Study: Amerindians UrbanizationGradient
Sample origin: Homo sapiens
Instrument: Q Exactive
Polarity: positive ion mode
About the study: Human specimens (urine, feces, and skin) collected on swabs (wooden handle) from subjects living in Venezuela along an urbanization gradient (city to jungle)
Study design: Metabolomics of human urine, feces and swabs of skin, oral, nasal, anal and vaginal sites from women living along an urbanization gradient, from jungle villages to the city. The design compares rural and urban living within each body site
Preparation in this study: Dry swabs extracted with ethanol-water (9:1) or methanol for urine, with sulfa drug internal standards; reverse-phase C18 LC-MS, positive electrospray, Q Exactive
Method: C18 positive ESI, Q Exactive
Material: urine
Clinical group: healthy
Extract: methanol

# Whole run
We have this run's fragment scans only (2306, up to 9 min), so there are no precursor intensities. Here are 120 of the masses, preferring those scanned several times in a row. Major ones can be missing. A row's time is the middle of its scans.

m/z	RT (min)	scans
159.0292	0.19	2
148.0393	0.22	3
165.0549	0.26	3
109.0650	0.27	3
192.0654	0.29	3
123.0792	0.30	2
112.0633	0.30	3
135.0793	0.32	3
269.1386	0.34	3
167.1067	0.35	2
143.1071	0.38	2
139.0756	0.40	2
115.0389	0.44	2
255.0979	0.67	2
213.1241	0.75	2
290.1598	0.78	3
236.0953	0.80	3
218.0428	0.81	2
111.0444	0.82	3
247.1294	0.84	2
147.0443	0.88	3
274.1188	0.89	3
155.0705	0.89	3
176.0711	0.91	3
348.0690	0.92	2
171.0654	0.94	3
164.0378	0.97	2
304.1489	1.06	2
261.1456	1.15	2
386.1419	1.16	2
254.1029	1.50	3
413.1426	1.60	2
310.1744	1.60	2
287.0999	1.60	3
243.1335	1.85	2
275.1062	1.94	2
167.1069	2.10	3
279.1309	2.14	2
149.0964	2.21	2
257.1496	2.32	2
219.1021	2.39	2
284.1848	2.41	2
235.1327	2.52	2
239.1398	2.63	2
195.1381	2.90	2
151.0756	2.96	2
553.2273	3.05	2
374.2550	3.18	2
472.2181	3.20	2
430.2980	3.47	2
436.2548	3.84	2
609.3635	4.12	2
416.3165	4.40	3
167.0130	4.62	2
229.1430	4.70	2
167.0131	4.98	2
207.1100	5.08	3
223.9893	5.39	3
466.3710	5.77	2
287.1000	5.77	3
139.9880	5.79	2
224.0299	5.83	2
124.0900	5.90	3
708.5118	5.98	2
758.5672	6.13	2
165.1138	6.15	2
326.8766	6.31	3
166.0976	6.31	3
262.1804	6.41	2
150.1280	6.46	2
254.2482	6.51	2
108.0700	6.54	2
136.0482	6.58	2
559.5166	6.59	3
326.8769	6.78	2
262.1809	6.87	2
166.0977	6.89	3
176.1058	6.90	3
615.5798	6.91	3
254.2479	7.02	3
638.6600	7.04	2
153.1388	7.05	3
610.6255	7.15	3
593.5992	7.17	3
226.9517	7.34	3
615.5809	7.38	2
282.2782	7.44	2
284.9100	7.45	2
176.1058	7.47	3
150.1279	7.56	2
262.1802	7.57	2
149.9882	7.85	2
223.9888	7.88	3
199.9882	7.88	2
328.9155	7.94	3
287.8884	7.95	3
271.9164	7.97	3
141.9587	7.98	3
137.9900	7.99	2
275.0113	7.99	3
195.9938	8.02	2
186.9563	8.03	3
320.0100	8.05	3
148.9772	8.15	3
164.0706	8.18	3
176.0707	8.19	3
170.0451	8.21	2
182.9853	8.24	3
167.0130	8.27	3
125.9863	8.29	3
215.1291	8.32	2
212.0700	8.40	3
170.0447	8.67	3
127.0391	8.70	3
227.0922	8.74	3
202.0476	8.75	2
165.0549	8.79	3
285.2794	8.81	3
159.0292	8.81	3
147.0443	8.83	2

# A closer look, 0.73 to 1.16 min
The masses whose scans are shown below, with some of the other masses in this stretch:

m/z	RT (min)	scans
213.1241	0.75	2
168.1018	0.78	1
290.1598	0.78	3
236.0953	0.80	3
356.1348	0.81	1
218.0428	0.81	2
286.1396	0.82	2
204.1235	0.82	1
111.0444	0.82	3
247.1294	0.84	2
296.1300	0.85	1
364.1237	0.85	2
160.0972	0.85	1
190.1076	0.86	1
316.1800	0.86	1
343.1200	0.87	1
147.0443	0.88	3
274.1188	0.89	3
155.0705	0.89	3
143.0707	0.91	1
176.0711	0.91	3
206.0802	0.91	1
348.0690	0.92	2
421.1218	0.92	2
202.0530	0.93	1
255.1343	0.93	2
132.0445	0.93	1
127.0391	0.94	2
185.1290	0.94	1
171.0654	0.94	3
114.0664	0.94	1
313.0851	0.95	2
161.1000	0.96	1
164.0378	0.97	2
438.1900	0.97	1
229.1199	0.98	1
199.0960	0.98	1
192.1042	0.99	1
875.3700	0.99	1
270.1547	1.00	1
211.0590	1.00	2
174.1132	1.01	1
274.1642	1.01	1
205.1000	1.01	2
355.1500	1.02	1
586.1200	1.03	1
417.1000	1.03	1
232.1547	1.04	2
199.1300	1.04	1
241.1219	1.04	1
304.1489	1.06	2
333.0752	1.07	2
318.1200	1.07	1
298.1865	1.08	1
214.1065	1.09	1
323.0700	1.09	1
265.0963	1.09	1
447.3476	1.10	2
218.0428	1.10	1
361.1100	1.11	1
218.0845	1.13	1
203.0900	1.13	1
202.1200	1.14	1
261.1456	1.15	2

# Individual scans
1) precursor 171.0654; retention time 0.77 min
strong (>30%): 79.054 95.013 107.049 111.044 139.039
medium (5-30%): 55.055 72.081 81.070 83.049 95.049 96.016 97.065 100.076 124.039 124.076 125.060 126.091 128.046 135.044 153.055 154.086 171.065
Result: The ion is C8H11O4+.
Annotated peaks:
  55.055 = C4H7+
  79.054 = C6H7+
  81.070 = C6H9+
  83.049 = C5H7O+
  95.013 = C5H3O2+
  95.049 = C6H7O+
  97.065 = C6H9O+
  107.049 = C7H7O+
  111.044 = C6H7O2+
  125.060 = C7H9O2+
  135.044 = C8H7O2+
  139.039 = C7H7O3+
  153.055 = C8H9O3+
  171.065 = C8H11O4+ (precursor)

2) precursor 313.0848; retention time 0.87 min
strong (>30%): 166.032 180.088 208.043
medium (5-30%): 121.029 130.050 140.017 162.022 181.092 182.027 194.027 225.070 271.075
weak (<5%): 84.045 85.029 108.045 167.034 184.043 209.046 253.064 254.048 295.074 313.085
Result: Likely Acetaminophen mercapturate, CC(=O)Nc1ccc(O)c(SCC(NC(C)=O)C(=O)O)c1 (C13H16N2O5S, [M+H]+). Class: Carboxylic acids and derivatives.
Ranked candidates for C13H16N2O5S [M+H]+:
  0.72 Acetaminophen mercapturate, CC(=O)Nc1ccc(O)c(SCC(NC(C)=O)C(=O)O)c1
  0.28 something else
Annotated peaks:
  121.029 = C7H5O2+
  130.050 = C5H8NO3+ from *CC(NC(C)=O)C(=O)O
  140.017 = C6H6NOS+
  162.022 = C5H8NO3S+ from *SCC(NC(C)=O)C(=O)O
  166.032 = C8H8NOS+
  182.027 = C8H8NO2S+ from *Sc1cc(NC(C)=O)ccc1O
  184.043 = C8H10NO2S+ from *Sc1cc(NC(C)=O)ccc1O
  194.027 = C9H8NO2S+
  208.043 = C10H10NO2S+
  225.070 = C10H13N2O2S+
  253.064 = C11H13N2O3S+
  271.075 = C11H15N2O4S+
  295.074 = C13H15N2O4S+
  313.085 = C13H17N2O5S+ (precursor)

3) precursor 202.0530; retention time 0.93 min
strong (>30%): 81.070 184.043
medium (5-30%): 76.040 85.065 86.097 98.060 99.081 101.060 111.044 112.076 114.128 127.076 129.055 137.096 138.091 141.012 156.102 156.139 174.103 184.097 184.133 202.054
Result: Ion C8H12NO3S+, likely [M+H]+ of C8H11NO3S; structure open.
Annotated peaks:
  76.040 = C2H6NO2+
  81.070 = C6H9+
  85.065 = C5H9O+
  86.097 = C5H12N+
  98.060 = C5H8NO+
  99.081 = C6H11O+
  101.060 = C5H9O2+
  111.044 = C6H7O2+
  112.076 = C6H10NO+
  127.076 = C7H11O2+
  129.055 = C6H9O3+
  138.091 = C8H12NO+
  184.043 = C8H10NO2S+
  202.054 = C8H12NO3S+ (precursor)

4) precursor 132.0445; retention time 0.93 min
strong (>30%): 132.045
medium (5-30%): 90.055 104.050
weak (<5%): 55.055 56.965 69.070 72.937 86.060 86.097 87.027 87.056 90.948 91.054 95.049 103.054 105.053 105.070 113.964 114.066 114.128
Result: The ion is C8H6NO+. This ion alone may not settle the call.

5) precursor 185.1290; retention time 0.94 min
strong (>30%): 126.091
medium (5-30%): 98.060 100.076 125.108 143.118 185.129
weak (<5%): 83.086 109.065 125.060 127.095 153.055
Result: Tentatively N-[3-(2-oxopyrrolidin-1-yl)propyl]acetamide, CC(=O)NCCCN1CCCC1=O or a related isomer (C9H16N2O2, [M+H]+).
Ranked candidates for C9H16N2O2 [M+H]+:
  0.45 N-[3-(2-oxopyrrolidin-1-yl)propyl]acetamide, CC(=O)NCCCN1CCCC1=O
  0.55 something else
Annotated peaks:
  98.060 = C5H8NO+
  100.076 = C5H10NO+
  125.108 = C7H13N2+
  126.091 = C7H12NO+
  143.118 = C7H15N2O+
  185.129 = C9H17N2O2+ (precursor)

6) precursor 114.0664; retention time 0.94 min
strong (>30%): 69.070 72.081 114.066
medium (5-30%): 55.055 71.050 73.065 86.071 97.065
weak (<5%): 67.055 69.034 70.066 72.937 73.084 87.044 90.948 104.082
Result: Tentative composition C4H8N3O+. This spectrum alone may not be enough to confirm it. Some main peaks are unassigned, so the spectrum may be mixed.

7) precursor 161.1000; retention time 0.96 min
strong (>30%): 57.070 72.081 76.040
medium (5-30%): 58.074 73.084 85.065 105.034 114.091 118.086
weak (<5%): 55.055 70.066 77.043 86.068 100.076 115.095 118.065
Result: Ion C7H14NO3+, likely [M+H]+ of C7H13NO3; structure open. The selected precursor is its M+1 isotope peak.

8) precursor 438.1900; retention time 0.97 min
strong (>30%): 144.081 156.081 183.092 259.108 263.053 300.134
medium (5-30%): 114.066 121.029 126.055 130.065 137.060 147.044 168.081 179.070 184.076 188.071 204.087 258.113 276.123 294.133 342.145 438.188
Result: Fragments with one fitting formula: 156.081 C11H10N+, 144.081 C10H10N+, 130.065 C9H8N+, 126.055 C6H8NO2+, 114.066 C4H8N3O+. Possible markers: 130.065 (indole methylene).

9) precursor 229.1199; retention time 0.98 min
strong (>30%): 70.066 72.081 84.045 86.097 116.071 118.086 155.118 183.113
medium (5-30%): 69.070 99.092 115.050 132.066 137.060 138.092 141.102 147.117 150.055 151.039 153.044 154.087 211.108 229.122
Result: Ion C10H17N2O4+, likely [M+H]+ of C10H16N2O4; structure open. Class: Carboxylic acids and derivatives.
Ranked candidates for C10H16N2O4 [M+H]+:
  0.23 Pyroglutamylvaline, CC(C)C(NC(=O)C1CCC(=O)N1)C(=O)O
  0.03 Hydroxyprolyl-Proline, O=C(O)C1CCCN1C(=O)C1CC(O)CN1
  0.03 CC(C)C(N)C(=O)N1C(=O)CCC1C(=O)O
  0.71 something else
Annotated peaks:
  69.070 = C5H9+
  70.066 = C4H8N+
  72.081 = C4H10N+
  84.045 = C4H6NO+
  86.097 = C5H12N+
  99.092 = C5H11N2+
  115.050 = C4H7N2O2+
  116.071 = C5H10NO2+
  118.086 = C5H12NO2+
  132.066 = C5H10NO3+
  137.060 = C8H9O2+
  138.092 = C8H12NO+
  141.102 = C7H13N2O+
  150.055 = C8H8NO2+
  151.039 = C8H7O3+
  154.087 = C8H12NO2+
  155.118 = C8H15N2O+
  183.113 = C9H15N2O2+
  211.108 = C10H15N2O3+

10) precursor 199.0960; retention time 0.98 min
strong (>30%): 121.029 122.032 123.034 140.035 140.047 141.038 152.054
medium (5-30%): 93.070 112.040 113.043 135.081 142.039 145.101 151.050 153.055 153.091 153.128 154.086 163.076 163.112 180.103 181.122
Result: The ion is C10H15O4+. A better scan would help confirm this. Some main peaks are unassigned, so the spectrum may be mixed.

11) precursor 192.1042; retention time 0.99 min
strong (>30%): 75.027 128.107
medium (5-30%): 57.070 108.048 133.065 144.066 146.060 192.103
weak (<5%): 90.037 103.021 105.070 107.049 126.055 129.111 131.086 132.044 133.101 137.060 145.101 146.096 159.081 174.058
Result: Tentative composition C8H18NO2S+.
Annotated peaks:
  57.070 = C4H9+
  75.027 = C3H7S+
  108.048 = C3H10NOS+
  128.107 = C7H14NO+

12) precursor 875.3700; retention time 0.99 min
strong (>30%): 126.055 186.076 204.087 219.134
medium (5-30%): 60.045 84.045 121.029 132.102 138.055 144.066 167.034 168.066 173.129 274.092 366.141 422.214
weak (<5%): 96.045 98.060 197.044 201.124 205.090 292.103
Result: Tentative composition C40H55N6O16+. This ion alone may not settle the call.
Annotated peaks:
  60.045 = C2H6NO+
  84.045 = C4H6NO+
  121.029 = C7H5O2+
  126.055 = C6H8NO2+
  132.102 = C6H14NO2+
  138.055 = C7H8NO2+
  144.066 = C6H10NO3+
  167.034 = C8H7O4+
  168.066 = C8H10NO3+
  173.129 = C8H17N2O2+
  186.076 = C8H12NO4+
  197.044 = C9H9O5+
  204.087 = C8H14NO5+
  219.134 = C9H19N2O4+
  274.092 = C11H16NO7+
  292.103 = C11H18NO8+

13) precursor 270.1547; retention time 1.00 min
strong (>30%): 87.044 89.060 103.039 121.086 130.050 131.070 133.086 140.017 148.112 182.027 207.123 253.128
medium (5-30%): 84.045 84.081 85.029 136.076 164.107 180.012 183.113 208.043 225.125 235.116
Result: Tentative composition C10H24NO7+.
Annotated peaks:
  84.045 = C4H6NO+
  84.081 = C5H10N+
  85.029 = C4H5O2+
  87.044 = C4H7O2+
  89.060 = C4H9O2+
  103.039 = C4H7O3+
  121.086 = C5H13O3+
  130.050 = C5H8NO3+
  131.070 = C6H11O3+
  133.086 = C6H13O3+
  136.076 = C8H10NO+
  207.123 = C9H19O5+
  253.128 = C10H21O7+

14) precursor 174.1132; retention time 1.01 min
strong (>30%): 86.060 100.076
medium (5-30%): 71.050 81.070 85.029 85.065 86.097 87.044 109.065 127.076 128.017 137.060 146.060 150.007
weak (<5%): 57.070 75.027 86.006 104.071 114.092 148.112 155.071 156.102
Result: Ion C8H16NO3+, likely [M+H]+ of C8H15NO3; structure open.
Annotated peaks:
  71.050 = C4H7O+
  81.070 = C6H9+
  85.029 = C4H5O2+
  85.065 = C5H9O+
  86.060 = C4H8NO+
  86.097 = C5H12N+
  87.044 = C4H7O2+
  100.076 = C5H10NO+
  104.071 = C4H10NO2+
  109.065 = C7H9O+
  127.076 = C7H11O2+
  156.102 = C8H14NO2+

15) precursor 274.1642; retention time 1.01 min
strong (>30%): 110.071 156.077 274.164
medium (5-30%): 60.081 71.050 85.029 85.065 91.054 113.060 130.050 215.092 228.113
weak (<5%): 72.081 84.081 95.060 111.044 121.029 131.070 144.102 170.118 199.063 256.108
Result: Tentative composition C13H24NO5+.

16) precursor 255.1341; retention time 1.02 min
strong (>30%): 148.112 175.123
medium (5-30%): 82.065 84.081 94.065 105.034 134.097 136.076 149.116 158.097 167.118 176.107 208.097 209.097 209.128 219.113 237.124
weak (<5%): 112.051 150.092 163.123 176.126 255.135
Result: [M+H]+ of C12H18N2O4; best candidate, uncertain: pyrraline, NC(CCCCn1c(C=O)ccc1CO)C(=O)O.
Ranked candidates for C12H18N2O4 [M+H]+:
  0.68 pyrraline, NC(CCCCn1c(C=O)ccc1CO)C(=O)O
  0.04 NC(CCCCc1cc(CO)[nH]c1C=O)C(=O)O
  0.28 something else
Annotated peaks:
  82.065 = C5H8N+
  84.081 = C5H10N+
  94.065 = C6H8N+
  105.034 = C7H5O+
  134.097 = C9H12N+
  136.076 = C8H10NO+
  148.112 = C10H14N+
  150.092 = C9H12NO+
  158.097 = C11H12N+
  167.118 = C9H15N2O+
  175.123 = C11H15N2+
  176.107 = C11H14NO+
  208.097 = C11H14NO3+
  219.113 = C12H15N2O2+
  237.124 = C12H17N2O3+
  255.135 = C12H19N2O4+ (precursor)

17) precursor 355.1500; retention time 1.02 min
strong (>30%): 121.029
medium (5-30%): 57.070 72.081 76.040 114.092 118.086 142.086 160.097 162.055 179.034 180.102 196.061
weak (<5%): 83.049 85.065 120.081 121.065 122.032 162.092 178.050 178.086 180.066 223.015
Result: Fragments with one fitting formula: 160.097 C7H14NO3+, 142.086 C7H12NO2+, 118.086 C5H12NO2+, 114.092 C6H12NO+, 76.040 C2H6NO2+, 72.081 C4H10N+, 57.070 C4H9+. Candidate ion formulas, none certain: C16H23N2O7+, score 0.46.

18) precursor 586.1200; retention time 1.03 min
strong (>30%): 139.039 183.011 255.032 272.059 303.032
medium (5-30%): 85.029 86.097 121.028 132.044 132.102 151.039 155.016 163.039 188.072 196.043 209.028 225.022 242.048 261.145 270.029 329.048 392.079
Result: Fragments with one fitting formula: 139.039 C7H7O3+, 86.097 C5H12N+, 85.029 C4H5O2+.

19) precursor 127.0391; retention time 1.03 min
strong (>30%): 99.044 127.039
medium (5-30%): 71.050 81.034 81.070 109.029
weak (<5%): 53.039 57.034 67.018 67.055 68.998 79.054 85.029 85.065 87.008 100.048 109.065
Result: The ion is C6H7O3+.
Annotated peaks:
  71.050 = C4H7O+
  81.034 = C5H5O+
  85.029 = C4H5O2+
  99.044 = C5H7O2+
  109.029 = C6H5O2+
  127.039 = C6H7O3+ (precursor)

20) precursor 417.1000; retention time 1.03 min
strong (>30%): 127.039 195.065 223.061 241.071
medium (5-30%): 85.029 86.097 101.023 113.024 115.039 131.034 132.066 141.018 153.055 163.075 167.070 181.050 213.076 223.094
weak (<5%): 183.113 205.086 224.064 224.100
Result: Fragments with one fitting formula: 132.066 C5H10NO3+, 127.039 C6H7O3+, 115.039 C5H7O3+, 113.024 C5H5O3+, 101.023 C4H5O3+, 86.097 C5H12N+, 85.029 C4H5O2+. Possible markers: 86.097 (leucine or isoleucine immonium).

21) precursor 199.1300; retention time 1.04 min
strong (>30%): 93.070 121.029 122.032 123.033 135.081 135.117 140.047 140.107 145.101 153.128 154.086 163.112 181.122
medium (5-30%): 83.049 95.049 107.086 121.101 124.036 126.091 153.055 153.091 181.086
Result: Fragments with one fitting formula: 126.091 C7H12NO+.

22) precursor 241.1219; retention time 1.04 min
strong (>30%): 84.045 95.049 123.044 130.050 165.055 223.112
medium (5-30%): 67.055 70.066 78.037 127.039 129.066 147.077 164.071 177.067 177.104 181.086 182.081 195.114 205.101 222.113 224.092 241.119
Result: Neutral losses: H2O to 223.112, 2 H2O to 205.101. Fragments with one fitting formula: 123.044 C7H7O2+, 95.049 C6H7O+, 70.066 C4H8N+, 67.055 C5H7+. Possible markers: 70.066 (proline immonium).

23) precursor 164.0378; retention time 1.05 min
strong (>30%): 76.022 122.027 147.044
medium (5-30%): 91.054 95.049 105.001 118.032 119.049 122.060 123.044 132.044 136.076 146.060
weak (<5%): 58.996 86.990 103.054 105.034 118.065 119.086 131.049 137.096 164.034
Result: Tentatively N-acetyl-l-cysteine, CC(=O)NC(CS)C(=O)O or a related isomer (C5H9NO3S, [M+H]+).
Ranked candidates for C5H9NO3S [M+H]+:
  0.41 N-acetyl-l-cysteine, CC(=O)NC(CS)C(=O)O
  0.59 something else
Annotated peaks:
  58.996 = C2H3S+
  76.022 = C2H6NS+
  86.990 = C3H3OS+
  105.001 = C3H5O2S+
  118.032 = C4H8NOS+
  122.027 = C3H8NO2S+

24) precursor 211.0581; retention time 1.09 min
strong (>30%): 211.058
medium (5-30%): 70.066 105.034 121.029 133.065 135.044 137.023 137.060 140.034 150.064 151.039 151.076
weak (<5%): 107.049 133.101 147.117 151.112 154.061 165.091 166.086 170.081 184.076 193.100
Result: Fragments with one fitting formula: 154.061 C6H8N3O2+, 140.034 C6H6NO3+.

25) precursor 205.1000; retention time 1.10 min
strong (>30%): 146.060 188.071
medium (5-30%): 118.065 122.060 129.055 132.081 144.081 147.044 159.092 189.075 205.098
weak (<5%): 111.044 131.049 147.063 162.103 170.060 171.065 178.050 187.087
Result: Ion C11H13N2O2+, likely [M+H]+ of C11H12N2O2; structure open.
Annotated peaks:
  111.044 = C6H7O2+
  118.065 = C8H8N+
  122.060 = C7H8NO+
  132.081 = C9H10N+
  144.081 = C10H10N+
  146.060 = C9H8NO+
  147.044 = C9H7O2+
  159.092 = C10H11N2+
  170.060 = C11H8NO+
  188.071 = C11H10NO2+
  205.098 = C11H13N2O2+ (precursor)

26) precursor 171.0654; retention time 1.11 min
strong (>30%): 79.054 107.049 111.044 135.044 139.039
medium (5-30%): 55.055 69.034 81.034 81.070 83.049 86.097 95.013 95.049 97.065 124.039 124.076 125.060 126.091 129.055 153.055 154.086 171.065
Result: The ion is C8H11O4+.
Annotated peaks:
  55.055 = C4H7+
  69.034 = C4H5O+
  79.054 = C6H7+
  81.034 = C5H5O+
  81.070 = C6H9+
  83.049 = C5H7O+
  95.013 = C5H3O2+
  95.049 = C6H7O+
  97.065 = C6H9O+
  107.049 = C7H7O+
  111.044 = C6H7O2+
  125.060 = C7H9O2+
  129.055 = C6H9O3+
  135.044 = C8H7O2+
  139.039 = C7H7O3+
  153.055 = C8H9O3+
  171.065 = C8H11O4+ (precursor)

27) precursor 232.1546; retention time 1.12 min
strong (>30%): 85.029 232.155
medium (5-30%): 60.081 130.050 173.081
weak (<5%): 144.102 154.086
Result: The ion is C11H22NO4+. Class: Fatty Acyls.
Annotated peaks:
  60.081 = C3H10N+
  85.029 = C4H5O2+
  130.050 = C5H8NO3+
  154.086 = C8H12NO2+
  173.081 = C8H13O4+
  232.155 = C11H22NO4+ (precursor)

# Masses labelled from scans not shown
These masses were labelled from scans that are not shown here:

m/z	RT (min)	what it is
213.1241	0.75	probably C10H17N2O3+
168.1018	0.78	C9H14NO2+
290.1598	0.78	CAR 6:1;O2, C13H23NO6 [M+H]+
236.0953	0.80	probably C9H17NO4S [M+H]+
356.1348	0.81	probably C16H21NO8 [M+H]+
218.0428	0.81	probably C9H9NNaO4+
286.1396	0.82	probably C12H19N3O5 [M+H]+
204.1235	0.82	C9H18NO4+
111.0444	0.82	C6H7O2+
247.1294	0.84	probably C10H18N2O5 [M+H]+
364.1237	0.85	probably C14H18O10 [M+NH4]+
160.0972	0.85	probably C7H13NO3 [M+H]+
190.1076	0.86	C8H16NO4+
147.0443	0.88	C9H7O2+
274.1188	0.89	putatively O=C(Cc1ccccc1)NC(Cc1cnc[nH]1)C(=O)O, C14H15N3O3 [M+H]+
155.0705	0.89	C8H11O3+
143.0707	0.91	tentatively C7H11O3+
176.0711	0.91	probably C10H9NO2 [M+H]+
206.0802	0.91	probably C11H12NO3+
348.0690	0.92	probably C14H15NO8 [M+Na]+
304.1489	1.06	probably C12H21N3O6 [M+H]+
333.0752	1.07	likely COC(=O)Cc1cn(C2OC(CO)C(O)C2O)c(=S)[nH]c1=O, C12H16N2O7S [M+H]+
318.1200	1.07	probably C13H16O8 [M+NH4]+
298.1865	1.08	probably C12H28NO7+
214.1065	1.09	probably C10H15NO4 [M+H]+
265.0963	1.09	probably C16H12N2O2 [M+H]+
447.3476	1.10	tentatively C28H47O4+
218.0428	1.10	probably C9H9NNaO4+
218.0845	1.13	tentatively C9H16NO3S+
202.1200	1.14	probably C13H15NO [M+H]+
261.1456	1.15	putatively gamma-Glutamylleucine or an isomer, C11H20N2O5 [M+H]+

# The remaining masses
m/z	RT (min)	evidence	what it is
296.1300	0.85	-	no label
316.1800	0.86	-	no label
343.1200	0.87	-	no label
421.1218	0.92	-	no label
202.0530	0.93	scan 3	probably C8H11NO3S [M+H]+
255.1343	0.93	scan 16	tentatively pyrraline, C12H18N2O4 [M+H]+
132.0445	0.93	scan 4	probably C8H6NO+
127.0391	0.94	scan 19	C6H7O3+
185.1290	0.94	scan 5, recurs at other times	tentatively N-[3-(2-oxopyrrolidin-1-yl)propyl]acetamide or an isomer, C9H16N2O2 [M+H]+ (perhaps background, or a peak's tail)
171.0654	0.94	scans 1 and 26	C8H11O4+
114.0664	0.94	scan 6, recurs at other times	tentatively C4H8N3O+ (the spectrum may be mixed) (perhaps background, or a peak's tail)
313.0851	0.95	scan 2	likely Acetaminophen mercapturate, C13H16N2O5S [M+H]+
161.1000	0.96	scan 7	perhaps an isotope peak of C7H14NO3+
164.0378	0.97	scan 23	tentatively N-acetyl-l-cysteine or an isomer, C5H9NO3S [M+H]+
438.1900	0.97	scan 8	no label
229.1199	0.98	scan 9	probably C10H16N2O4 [M+H]+
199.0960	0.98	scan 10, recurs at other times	probably C10H15O4+ (the spectrum may be mixed) (perhaps background, or a peak's tail)
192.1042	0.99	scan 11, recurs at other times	tentatively C8H18NO2S+ (perhaps background, or a peak's tail)
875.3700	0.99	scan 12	tentatively C40H55N6O16+
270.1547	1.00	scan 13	tentatively C10H24NO7+
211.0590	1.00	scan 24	no label
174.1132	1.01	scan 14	probably C8H15NO3 [M+H]+
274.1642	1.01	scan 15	tentatively C13H24NO5+
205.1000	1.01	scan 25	probably C11H12N2O2 [M+H]+
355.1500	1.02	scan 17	no label
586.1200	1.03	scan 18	no label
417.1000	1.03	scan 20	no label
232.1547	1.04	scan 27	C11H22NO4+
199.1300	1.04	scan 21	no label
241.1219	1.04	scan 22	no label
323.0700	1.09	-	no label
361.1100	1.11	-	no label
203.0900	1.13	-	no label